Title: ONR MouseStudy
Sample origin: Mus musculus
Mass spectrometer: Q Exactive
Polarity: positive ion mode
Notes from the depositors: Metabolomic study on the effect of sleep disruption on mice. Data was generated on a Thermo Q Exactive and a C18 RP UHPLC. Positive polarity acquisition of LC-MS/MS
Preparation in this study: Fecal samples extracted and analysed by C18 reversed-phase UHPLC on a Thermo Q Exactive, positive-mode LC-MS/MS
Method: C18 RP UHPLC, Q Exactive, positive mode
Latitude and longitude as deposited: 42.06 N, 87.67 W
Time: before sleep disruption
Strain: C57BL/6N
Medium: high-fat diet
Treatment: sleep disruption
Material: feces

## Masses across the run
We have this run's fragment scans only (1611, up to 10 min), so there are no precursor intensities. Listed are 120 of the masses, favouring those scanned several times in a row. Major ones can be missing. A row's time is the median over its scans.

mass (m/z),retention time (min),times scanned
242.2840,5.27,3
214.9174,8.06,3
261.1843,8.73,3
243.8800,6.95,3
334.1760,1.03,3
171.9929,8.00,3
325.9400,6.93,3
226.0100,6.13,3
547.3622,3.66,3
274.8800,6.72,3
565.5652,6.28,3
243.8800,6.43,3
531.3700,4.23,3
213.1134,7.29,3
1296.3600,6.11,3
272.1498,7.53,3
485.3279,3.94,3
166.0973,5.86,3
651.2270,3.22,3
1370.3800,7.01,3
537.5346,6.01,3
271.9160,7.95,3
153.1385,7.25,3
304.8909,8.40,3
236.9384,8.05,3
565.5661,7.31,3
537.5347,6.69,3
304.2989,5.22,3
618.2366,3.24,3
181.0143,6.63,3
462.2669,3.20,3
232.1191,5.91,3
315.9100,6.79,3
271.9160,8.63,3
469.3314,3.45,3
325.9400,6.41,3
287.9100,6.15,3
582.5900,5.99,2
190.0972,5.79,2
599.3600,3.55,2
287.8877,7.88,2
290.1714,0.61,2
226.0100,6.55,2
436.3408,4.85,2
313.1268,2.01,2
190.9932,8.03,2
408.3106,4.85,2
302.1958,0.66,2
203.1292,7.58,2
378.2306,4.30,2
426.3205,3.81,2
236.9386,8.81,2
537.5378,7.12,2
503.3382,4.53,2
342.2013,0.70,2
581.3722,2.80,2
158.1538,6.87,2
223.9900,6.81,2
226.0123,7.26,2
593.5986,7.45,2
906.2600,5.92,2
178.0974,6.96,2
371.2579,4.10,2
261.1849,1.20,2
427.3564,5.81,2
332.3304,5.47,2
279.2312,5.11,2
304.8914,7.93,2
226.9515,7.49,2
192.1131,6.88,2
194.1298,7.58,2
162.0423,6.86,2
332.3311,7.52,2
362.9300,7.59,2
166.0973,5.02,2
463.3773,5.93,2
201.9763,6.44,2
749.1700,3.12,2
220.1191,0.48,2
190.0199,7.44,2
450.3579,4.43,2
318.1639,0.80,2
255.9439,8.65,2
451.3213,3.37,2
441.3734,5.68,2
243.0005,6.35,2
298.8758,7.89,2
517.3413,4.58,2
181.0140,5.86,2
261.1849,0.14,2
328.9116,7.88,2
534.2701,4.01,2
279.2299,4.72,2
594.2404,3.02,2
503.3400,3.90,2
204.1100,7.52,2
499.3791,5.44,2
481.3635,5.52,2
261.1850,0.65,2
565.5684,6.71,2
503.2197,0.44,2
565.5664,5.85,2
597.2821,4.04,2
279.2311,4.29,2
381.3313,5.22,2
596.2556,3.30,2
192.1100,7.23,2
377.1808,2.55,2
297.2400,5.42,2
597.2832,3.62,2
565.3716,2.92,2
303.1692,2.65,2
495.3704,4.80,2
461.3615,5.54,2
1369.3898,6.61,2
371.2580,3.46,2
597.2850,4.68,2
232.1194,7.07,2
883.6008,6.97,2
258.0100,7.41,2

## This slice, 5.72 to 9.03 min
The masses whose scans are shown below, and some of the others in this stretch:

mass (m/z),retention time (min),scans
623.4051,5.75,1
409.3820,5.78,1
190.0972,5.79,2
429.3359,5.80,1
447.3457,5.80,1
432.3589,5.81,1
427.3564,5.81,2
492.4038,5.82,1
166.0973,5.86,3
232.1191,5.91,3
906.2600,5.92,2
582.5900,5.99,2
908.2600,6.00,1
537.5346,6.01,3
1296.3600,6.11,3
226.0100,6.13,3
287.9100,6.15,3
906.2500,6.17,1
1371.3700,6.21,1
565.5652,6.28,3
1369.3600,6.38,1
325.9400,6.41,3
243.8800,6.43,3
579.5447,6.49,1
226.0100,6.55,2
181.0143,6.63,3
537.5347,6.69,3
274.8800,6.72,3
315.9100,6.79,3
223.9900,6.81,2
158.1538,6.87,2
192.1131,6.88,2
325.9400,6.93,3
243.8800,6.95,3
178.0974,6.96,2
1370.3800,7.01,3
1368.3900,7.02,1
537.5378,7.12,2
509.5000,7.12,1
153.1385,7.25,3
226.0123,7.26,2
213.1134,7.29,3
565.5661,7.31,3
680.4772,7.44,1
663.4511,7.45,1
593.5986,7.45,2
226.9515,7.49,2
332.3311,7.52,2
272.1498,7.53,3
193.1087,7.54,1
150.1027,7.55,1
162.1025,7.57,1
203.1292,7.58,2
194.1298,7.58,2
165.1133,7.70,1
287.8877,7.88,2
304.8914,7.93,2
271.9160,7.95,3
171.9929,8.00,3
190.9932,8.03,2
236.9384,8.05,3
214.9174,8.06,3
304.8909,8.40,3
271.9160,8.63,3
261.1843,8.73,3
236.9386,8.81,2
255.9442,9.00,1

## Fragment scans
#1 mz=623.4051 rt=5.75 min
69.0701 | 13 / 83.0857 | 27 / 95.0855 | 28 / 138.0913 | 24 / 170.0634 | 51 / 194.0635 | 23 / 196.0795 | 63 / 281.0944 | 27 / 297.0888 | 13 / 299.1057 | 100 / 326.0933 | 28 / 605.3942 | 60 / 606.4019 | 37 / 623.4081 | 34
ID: Losses from the precursor: H2O to 605.3942. By mass alone: 95.0855 C7H11+, 83.0857 C6H11+, 69.0701 C5H9+.

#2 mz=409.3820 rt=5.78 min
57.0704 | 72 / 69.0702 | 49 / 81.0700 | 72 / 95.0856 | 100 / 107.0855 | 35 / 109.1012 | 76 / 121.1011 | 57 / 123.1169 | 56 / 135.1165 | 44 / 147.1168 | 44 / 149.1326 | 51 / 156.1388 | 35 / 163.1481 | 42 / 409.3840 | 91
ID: Ion formula C30H49+; adduct and structure open.
Annotated peaks:
- m/z 57.0704 C4H9+
- m/z 69.0702 C5H9+
- m/z 81.0700 C6H9+
- m/z 95.0856 C7H11+
- m/z 107.0855 C8H11+
- m/z 109.1012 C8H13+
- m/z 121.1011 C9H13+
- m/z 123.1169 C9H15+
- m/z 135.1165 C10H15+
- m/z 147.1168 C11H15+
- m/z 149.1326 C11H17+
- m/z 163.1481 C12H19+
- m/z 409.3840 C30H49+ precursor

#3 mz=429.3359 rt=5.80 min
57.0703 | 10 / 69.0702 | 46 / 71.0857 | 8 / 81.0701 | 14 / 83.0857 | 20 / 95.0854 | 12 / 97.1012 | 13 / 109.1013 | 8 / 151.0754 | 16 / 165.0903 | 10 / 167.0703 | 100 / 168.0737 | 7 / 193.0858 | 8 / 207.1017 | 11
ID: Ion formula C28H45O3+; adduct and structure open.
Annotated peaks:
- m/z 57.0703 C4H9+
- m/z 69.0702 C5H9+
- m/z 71.0857 C5H11+
- m/z 81.0701 C6H9+
- m/z 83.0857 C6H11+
- m/z 95.0854 C7H11+
- m/z 97.1012 C7H13+
- m/z 109.1013 C8H13+
- m/z 151.0754 C9H11O2+
- m/z 165.0903 C10H13O2+
- m/z 167.0703 C9H11O3+
- m/z 193.0858 C11H13O3+
- m/z 207.1017 C12H15O3+

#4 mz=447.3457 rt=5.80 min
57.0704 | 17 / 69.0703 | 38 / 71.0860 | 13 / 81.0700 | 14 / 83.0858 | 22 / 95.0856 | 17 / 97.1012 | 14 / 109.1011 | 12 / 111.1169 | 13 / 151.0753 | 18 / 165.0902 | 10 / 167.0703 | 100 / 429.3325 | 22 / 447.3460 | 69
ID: Ion formula C28H47O4+; adduct and structure open.
Annotated peaks:
- m/z 57.0704 C4H9+
- m/z 69.0703 C5H9+
- m/z 71.0860 C5H11+
- m/z 81.0700 C6H9+
- m/z 83.0858 C6H11+
- m/z 95.0856 C7H11+
- m/z 97.1012 C7H13+
- m/z 109.1011 C8H13+
- m/z 111.1169 C8H15+
- m/z 151.0753 C9H11O2+
- m/z 165.0902 C10H13O2+
- m/z 167.0703 C9H11O3+
- m/z 447.3460 C28H47O4+ precursor

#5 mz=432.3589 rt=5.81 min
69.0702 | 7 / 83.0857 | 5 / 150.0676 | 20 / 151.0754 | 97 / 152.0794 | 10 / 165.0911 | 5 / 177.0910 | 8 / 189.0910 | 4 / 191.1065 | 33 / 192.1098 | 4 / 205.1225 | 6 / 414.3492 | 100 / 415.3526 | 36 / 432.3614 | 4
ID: C26H46N3O2+ fits the precursor's mass; [M+H]+ of C26H45N3O2. Structure not assigned.
Annotated peaks:
- m/z 69.0702 C5H9+
- m/z 83.0857 C6H11+
- m/z 151.0754 C9H11O2+
- m/z 165.0911 C10H13O2+
- m/z 177.0910 C11H13O2+
- m/z 189.0910 C12H13O2+
- m/z 191.1065 C12H15O2+
- m/z 205.1225 C13H17O2+
- m/z 414.3492 C26H44N3O+ loss of H2O
- m/z 432.3614 C26H46N3O2+ precursor

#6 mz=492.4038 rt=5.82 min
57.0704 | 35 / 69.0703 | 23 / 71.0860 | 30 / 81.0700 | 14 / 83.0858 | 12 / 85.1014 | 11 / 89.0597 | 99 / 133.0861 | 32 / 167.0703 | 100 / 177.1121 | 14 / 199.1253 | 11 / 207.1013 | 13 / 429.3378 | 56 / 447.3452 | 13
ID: Ion formula C30H54NO4+; adduct and structure open.
Annotated peaks:
- m/z 57.0704 C4H9+
- m/z 69.0703 C5H9+
- m/z 71.0860 C5H11+
- m/z 81.0700 C6H9+
- m/z 83.0858 C6H11+
- m/z 85.1014 C6H13+
- m/z 167.0703 C9H11O3+
- m/z 207.1013 C12H15O3+
- m/z 429.3378 C28H45O3+
- m/z 447.3452 C28H47O4+ loss of C2H7N

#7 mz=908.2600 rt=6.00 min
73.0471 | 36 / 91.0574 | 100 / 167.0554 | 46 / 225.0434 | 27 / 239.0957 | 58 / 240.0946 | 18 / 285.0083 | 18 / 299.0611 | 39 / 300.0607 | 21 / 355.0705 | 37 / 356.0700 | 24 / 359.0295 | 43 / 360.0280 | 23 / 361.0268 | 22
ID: Likely siloxane background ion.

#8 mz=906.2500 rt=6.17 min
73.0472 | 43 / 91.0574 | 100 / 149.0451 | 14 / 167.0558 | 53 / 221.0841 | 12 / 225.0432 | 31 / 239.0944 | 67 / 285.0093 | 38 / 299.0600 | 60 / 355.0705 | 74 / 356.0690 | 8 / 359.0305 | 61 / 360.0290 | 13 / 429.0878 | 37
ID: Likely siloxane background ion.

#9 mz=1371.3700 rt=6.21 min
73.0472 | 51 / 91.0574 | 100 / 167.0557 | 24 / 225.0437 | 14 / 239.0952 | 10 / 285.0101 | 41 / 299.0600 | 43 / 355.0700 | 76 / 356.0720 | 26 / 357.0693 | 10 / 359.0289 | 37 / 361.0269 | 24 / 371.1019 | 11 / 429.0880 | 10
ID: Likely siloxane background ion.

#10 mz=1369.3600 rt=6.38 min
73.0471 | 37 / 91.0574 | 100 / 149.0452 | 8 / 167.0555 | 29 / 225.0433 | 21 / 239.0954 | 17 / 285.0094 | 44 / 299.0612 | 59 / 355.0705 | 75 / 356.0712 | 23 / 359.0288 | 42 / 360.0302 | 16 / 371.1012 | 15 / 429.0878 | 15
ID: Likely siloxane background ion.

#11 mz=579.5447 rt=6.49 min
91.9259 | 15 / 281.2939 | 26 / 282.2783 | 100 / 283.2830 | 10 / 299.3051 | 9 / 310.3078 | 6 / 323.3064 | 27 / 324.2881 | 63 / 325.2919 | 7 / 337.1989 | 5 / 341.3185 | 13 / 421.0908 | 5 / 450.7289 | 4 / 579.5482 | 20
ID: Ion C36H71N2O3+, likely [M+H]+ of C36H70N2O3; structure open.
Annotated peaks:
- m/z 281.2939 C18H37N2+
- m/z 282.2783 C18H36NO+
- m/z 299.3051 C18H39N2O+
- m/z 310.3078 C20H40NO+
- m/z 323.3064 C20H39N2O+
- m/z 324.2881 C20H38NO2+
- m/z 341.3185 C20H41N2O2+
- m/z 579.5482 C36H71N2O3+ precursor
Ranked candidates for C36H70N2O3 [M+H]+:
- CCCCCCCCCCCCCCCC(=O)NCCN(C(C)=O)C(=O)CCCCCCCCCCCCCCC (in silico): 0.22
- something else: 0.78

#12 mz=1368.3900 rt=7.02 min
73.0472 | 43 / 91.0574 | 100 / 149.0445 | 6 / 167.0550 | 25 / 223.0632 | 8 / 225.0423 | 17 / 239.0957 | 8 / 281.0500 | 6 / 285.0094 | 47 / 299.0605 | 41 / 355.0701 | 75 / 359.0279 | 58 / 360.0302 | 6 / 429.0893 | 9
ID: Likely siloxane background ion.

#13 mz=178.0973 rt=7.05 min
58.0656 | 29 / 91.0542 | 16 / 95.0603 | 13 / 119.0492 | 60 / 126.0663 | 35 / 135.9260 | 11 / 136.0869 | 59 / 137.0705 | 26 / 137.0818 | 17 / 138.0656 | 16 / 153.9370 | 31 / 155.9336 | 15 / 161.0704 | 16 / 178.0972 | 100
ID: Ion formula C9H12N3O+; adduct and structure open.
Annotated peaks:
- m/z 58.0656 C3H8N+
- m/z 91.0542 C7H7+ loss of C2H5N3O
- m/z 95.0603 C5H7N2+ loss of C4H5NO
- m/z 119.0492 C8H7O+ loss of CH5N3
- m/z 126.0663 C5H8N3O+ loss of C4H4
- m/z 136.0869 C7H10N3+ loss of C2H2O
- m/z 137.0705 C7H9N2O+ loss of C2H3N
- m/z 138.0656 C6H8N3O+ loss of C3H4
- m/z 161.0704 C9H9N2O+ loss of NH3
- m/z 178.0972 C9H12N3O+ precursor

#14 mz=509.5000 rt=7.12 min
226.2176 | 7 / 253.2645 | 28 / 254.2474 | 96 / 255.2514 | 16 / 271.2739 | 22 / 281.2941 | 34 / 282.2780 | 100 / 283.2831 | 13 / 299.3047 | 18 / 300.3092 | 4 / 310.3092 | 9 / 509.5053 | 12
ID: Ion C32H65N2O2+, likely [M+H]+ of C32H64N2O2; structure open.
Annotated peaks:
- m/z 226.2176 C14H28NO+
- m/z 253.2645 C16H33N2+
- m/z 254.2474 C16H32NO+
- m/z 271.2739 C16H35N2O+
- m/z 281.2941 C18H37N2+
- m/z 282.2780 C18H36NO+
- m/z 299.3047 C18H39N2O+
- m/z 310.3092 C20H40NO+
- m/z 509.5053 C32H65N2O2+ precursor
Ranked candidates for C32H64N2O2 [M+H]+:
- N-[2-(tetradecanoylamino)ethyl]hexadecanamide, CCCCCCCCCCCCCCCC(=O)NCCNC(=O)CCCCCCCCCCCCC: 0.57
- something else: 0.43

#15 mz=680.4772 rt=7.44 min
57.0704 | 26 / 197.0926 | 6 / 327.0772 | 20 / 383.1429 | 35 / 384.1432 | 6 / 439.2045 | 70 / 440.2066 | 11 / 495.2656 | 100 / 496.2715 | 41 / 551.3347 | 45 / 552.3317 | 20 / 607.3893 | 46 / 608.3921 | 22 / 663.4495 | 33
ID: Likely Tris(2,4-di-tert-butylphenyl)phosphate, CC(C)(C)c1ccc(OP(=O)(Oc2ccc(C(C)(C)C)cc2C(C)(C)C)Oc2ccc(C(C)(C)C)cc2C(C)(C)C)c(C(C)(C)C)c1 (C42H63O4P, [M+NH4]+).
Annotated peaks:
- m/z 57.0704 C4H9+ (piece *C(C)(C)C)
- m/z 197.0926 C7H18O4P+
- m/z 327.0772 C18H16O4P+
- m/z 383.1429 C22H24O4P+
- m/z 439.2045 C26H32O4P+
- m/z 495.2656 C30H40O4P+
- m/z 607.3893 C38H56O4P+ loss of C4H11N
- m/z 663.4495 C42H64O4P+ loss of NH3
Ranked candidates for C42H63O4P [M+NH4]+:
- Tris(2,4-di-tert-butylphenyl)phosphate, CC(C)(C)c1ccc(OP(=O)(Oc2ccc(C(C)(C)C)cc2C(C)(C)C)Oc2ccc(C(C)(C)C)cc2C(C)(C)C)c(C(C)(C)C)c1: 0.71
- something else: 0.29

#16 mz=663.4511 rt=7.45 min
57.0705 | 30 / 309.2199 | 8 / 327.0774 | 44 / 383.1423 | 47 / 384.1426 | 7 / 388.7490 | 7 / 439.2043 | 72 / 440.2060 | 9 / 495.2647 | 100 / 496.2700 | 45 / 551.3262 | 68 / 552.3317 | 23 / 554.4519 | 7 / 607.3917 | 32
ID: Appears at about the same time as scan 15, and together they fit one molecule, C42H63O4P, as [M+NH4]+ there and [M+H]+ here. Tentative: Tris(2,4-di-tert-butylphenyl)phosphate (C42H63O4P, [M+H]+), CC(C)(C)c1ccc(OP(=O)(Oc2ccc(C(C)(C)C)cc2C(C)(C)C)Oc2ccc(C(C)(C)C)cc2C(C)(C)C)c(C(C)(C)C)c1, or a close isomer.
Annotated peaks:
- m/z 327.0774 C18H16O4P+
- m/z 383.1423 C22H24O4P+
- m/z 439.2043 C26H32O4P+
- m/z 495.2647 C30H40O4P+
- m/z 551.3262 C34H48O4P+
- m/z 607.3917 C38H56O4P+ loss of C4H8

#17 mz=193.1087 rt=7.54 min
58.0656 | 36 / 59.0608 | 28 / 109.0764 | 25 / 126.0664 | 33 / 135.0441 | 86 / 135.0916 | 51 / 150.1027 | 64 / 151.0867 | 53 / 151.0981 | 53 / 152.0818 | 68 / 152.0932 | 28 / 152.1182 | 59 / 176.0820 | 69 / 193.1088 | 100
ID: Best ion formula, uncertain: C9H13N4O+. This ion alone may not settle the call.
Annotated peaks:
- m/z 58.0656 C3H8N+
- m/z 59.0608 C2H7N2+
- m/z 109.0764 C6H9N2+ loss of C3H4N2O
- m/z 126.0664 C5H8N3O+ loss of C4H5N
- m/z 135.0916 C8H11N2+ loss of CH2N2O
- m/z 150.1027 C8H12N3+ loss of HNCO
- m/z 151.0867 C8H11N2O+ loss of CH2N2
- m/z 151.0981 C7H11N4+ loss of C2H2O
- m/z 152.0818 C7H10N3O+ loss of C2H3N
- m/z 176.0820 C9H10N3O+ loss of NH3
- m/z 193.1088 C9H13N4O+ precursor

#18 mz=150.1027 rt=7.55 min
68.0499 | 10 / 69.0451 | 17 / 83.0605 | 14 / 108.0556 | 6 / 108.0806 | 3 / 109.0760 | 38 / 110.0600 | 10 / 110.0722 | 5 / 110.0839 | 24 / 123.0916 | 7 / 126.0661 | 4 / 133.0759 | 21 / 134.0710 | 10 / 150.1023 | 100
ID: Ion formula C8H12N3+; adduct and structure open.
Annotated peaks:
- m/z 68.0499 C4H6N+ loss of C4H6N2
- m/z 69.0451 C3H5N2+ loss of C5H7N
- m/z 83.0605 C4H7N2+ loss of C4H5N
- m/z 108.0556 C5H6N3+ loss of C3H6
- m/z 108.0806 C7H10N+ loss of CH2N2
- m/z 109.0760 C6H9N2+ loss of C2H3N
- m/z 110.0722 C5H8N3+ loss of C3H4
- m/z 123.0916 C7H11N2+ loss of HCN
- m/z 133.0759 C8H9N2+ loss of NH3
- m/z 134.0710 C7H8N3+ loss of CH4
- m/z 150.1023 C8H12N3+ precursor

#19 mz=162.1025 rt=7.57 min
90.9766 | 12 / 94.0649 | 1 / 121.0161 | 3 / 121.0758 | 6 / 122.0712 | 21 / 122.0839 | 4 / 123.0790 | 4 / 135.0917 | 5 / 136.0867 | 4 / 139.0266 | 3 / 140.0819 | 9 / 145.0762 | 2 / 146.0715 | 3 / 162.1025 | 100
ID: Ion formula C9H12N3+; adduct and structure open.
Annotated peaks:
- m/z 94.0649 C6H8N+ loss of C3H4N2
- m/z 121.0758 C7H9N2+ loss of C2H3N
- m/z 122.0712 C6H8N3+ loss of C3H4
- m/z 135.0917 C8H11N2+ loss of HCN
- m/z 136.0867 C7H10N3+ loss of C2H2
- m/z 145.0762 C9H9N2+ loss of NH3
- m/z 146.0715 C8H8N3+ loss of CH4
- m/z 162.1025 C9H12N3+ precursor

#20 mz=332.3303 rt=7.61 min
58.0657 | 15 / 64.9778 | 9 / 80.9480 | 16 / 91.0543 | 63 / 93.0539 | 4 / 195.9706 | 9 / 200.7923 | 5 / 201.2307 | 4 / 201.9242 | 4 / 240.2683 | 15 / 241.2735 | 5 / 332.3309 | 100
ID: [M]+ of C23H42N: Benzyl-dimethyl-tetradecylammonium, CCCCCCCCCCCCCC[N+](C)(C)Cc1ccccc1, or an isomer much like it.
Annotated peaks:
- m/z 58.0657 C3H8N+
- m/z 91.0543 C7H7+
- m/z 240.2683 C16H34N+ loss of C7H8
- m/z 332.3309 C23H42N+ precursor

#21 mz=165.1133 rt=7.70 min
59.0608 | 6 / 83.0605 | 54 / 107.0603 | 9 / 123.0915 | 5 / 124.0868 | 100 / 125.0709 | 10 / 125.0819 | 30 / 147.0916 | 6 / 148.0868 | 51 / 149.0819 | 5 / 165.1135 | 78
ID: Ion formula C8H13N4+; adduct and structure open.
Annotated peaks:
- m/z 59.0608 C2H7N2+
- m/z 83.0605 C4H7N2+ loss of C4H6N2
- m/z 107.0603 C6H7N2+ loss of C2H6N2
- m/z 123.0915 C7H11N2+ loss of CH2N2
- m/z 124.0868 C6H10N3+ loss of C2H3N
- m/z 125.0819 C5H9N4+ loss of C3H4
- m/z 148.0868 C8H10N3+ loss of NH3
- m/z 149.0819 C7H9N4+ loss of CH4
- m/z 165.1135 C8H13N4+ precursor

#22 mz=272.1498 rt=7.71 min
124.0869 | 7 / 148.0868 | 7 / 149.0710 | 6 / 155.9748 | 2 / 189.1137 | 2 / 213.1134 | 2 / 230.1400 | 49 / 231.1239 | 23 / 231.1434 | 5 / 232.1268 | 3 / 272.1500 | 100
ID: Ion formula C14H18N5O+; adduct and structure open. This ion alone may not settle the call.
Annotated peaks:
- m/z 124.0869 C6H10N3+
- m/z 148.0868 C8H10N3+
- m/z 149.0710 C8H9N2O+
- m/z 189.1137 C10H13N4+ loss of C4H5NO
- m/z 213.1134 C12H13N4+ loss of C2H5NO
- m/z 230.1400 C12H16N5+ loss of C2H2O
- m/z 231.1239 C12H15N4O+ loss of C2H3N
- m/z 272.1500 C14H18N5O+ precursor

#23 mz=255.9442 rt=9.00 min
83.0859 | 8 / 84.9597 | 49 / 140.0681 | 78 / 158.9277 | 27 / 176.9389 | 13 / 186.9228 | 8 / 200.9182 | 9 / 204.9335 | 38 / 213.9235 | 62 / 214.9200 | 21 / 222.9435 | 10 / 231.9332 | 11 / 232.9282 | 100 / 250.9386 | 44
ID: Likely inorganic or metal-containing ion.

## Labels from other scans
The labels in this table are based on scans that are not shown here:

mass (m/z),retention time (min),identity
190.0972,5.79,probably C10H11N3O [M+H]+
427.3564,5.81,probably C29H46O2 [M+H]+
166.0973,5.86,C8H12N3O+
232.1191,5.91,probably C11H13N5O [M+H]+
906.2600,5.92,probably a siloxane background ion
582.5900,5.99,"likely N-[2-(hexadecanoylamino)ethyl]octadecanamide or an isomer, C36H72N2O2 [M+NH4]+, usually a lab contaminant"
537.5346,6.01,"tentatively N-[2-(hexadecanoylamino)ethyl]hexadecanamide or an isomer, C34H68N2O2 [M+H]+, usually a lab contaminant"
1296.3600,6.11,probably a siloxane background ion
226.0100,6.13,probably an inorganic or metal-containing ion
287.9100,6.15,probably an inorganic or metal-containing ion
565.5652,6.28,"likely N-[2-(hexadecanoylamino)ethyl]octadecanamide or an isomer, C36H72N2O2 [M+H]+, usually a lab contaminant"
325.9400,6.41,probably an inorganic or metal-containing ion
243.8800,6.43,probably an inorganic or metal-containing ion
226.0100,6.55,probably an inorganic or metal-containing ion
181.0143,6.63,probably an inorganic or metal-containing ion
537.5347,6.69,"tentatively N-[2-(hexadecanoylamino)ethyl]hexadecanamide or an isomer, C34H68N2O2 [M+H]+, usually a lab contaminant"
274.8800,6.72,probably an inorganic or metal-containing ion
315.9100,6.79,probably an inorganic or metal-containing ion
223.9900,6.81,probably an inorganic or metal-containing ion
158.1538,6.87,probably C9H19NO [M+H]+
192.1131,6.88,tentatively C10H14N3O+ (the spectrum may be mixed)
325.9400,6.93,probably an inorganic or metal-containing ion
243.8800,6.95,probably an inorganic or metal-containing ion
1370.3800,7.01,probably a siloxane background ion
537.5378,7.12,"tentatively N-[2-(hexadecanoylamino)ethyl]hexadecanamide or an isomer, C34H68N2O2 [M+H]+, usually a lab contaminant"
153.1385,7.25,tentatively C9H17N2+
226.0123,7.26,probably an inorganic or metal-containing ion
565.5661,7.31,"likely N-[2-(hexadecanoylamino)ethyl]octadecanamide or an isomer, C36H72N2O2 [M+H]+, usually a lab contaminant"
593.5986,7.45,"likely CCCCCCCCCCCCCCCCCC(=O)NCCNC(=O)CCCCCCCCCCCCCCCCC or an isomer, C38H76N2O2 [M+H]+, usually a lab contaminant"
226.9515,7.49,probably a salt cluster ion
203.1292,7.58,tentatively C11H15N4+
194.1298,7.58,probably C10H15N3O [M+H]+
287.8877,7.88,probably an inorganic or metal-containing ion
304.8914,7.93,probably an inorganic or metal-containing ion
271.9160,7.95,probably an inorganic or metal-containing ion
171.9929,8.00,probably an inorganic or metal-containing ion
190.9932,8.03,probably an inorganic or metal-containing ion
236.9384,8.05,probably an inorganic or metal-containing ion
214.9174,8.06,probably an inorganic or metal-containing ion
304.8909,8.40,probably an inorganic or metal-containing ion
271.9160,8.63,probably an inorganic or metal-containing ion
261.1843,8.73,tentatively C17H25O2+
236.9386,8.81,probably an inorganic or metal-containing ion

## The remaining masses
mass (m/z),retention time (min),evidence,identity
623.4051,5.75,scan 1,unknown
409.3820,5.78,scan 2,C30H49+
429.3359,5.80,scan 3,C28H45O3+
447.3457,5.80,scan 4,C28H47O4+
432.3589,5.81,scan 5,probably C26H45N3O2 [M+H]+
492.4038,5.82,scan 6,C30H54NO4+
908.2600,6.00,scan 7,probably a siloxane background ion
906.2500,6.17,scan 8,probably a siloxane background ion
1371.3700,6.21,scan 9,probably a siloxane background ion
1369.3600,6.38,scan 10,probably a siloxane background ion
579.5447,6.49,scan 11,probably C36H70N2O3 [M+H]+
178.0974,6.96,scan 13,C9H12N3O+
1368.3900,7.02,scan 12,probably a siloxane background ion
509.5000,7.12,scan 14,probably C32H64N2O2 [M+H]+
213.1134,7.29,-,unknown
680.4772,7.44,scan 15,"likely Tris(2,4-di-tert-butylphenyl)phosphate, C42H63O4P [M+NH4]+, usually a lab contaminant"
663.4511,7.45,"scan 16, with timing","probably [M+H]+ of the molecule that gives 680.4772 (likely Tris(2,4-di-tert-butylphenyl)phosphate), usually a lab contaminant"
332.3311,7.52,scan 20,"Benzyl-dimethyl-tetradecylammonium or an isomer, C23H42N [M]+, usually a lab contaminant"
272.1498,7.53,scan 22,probably C14H18N5O+
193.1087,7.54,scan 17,tentatively C9H13N4O+
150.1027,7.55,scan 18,C8H12N3+
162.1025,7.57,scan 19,C9H12N3+
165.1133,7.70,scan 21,C8H13N4+
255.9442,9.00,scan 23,probably an inorganic or metal-containing ion

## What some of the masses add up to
- At 7.44 min, 2 masses probably come from one molecule, likely Tris(2,4-di-tert-butylphenyl)phosphate (C42H63O4P), usually a lab contaminant: 680.4772 [M+NH4]+ and 663.4511 [M+H]+.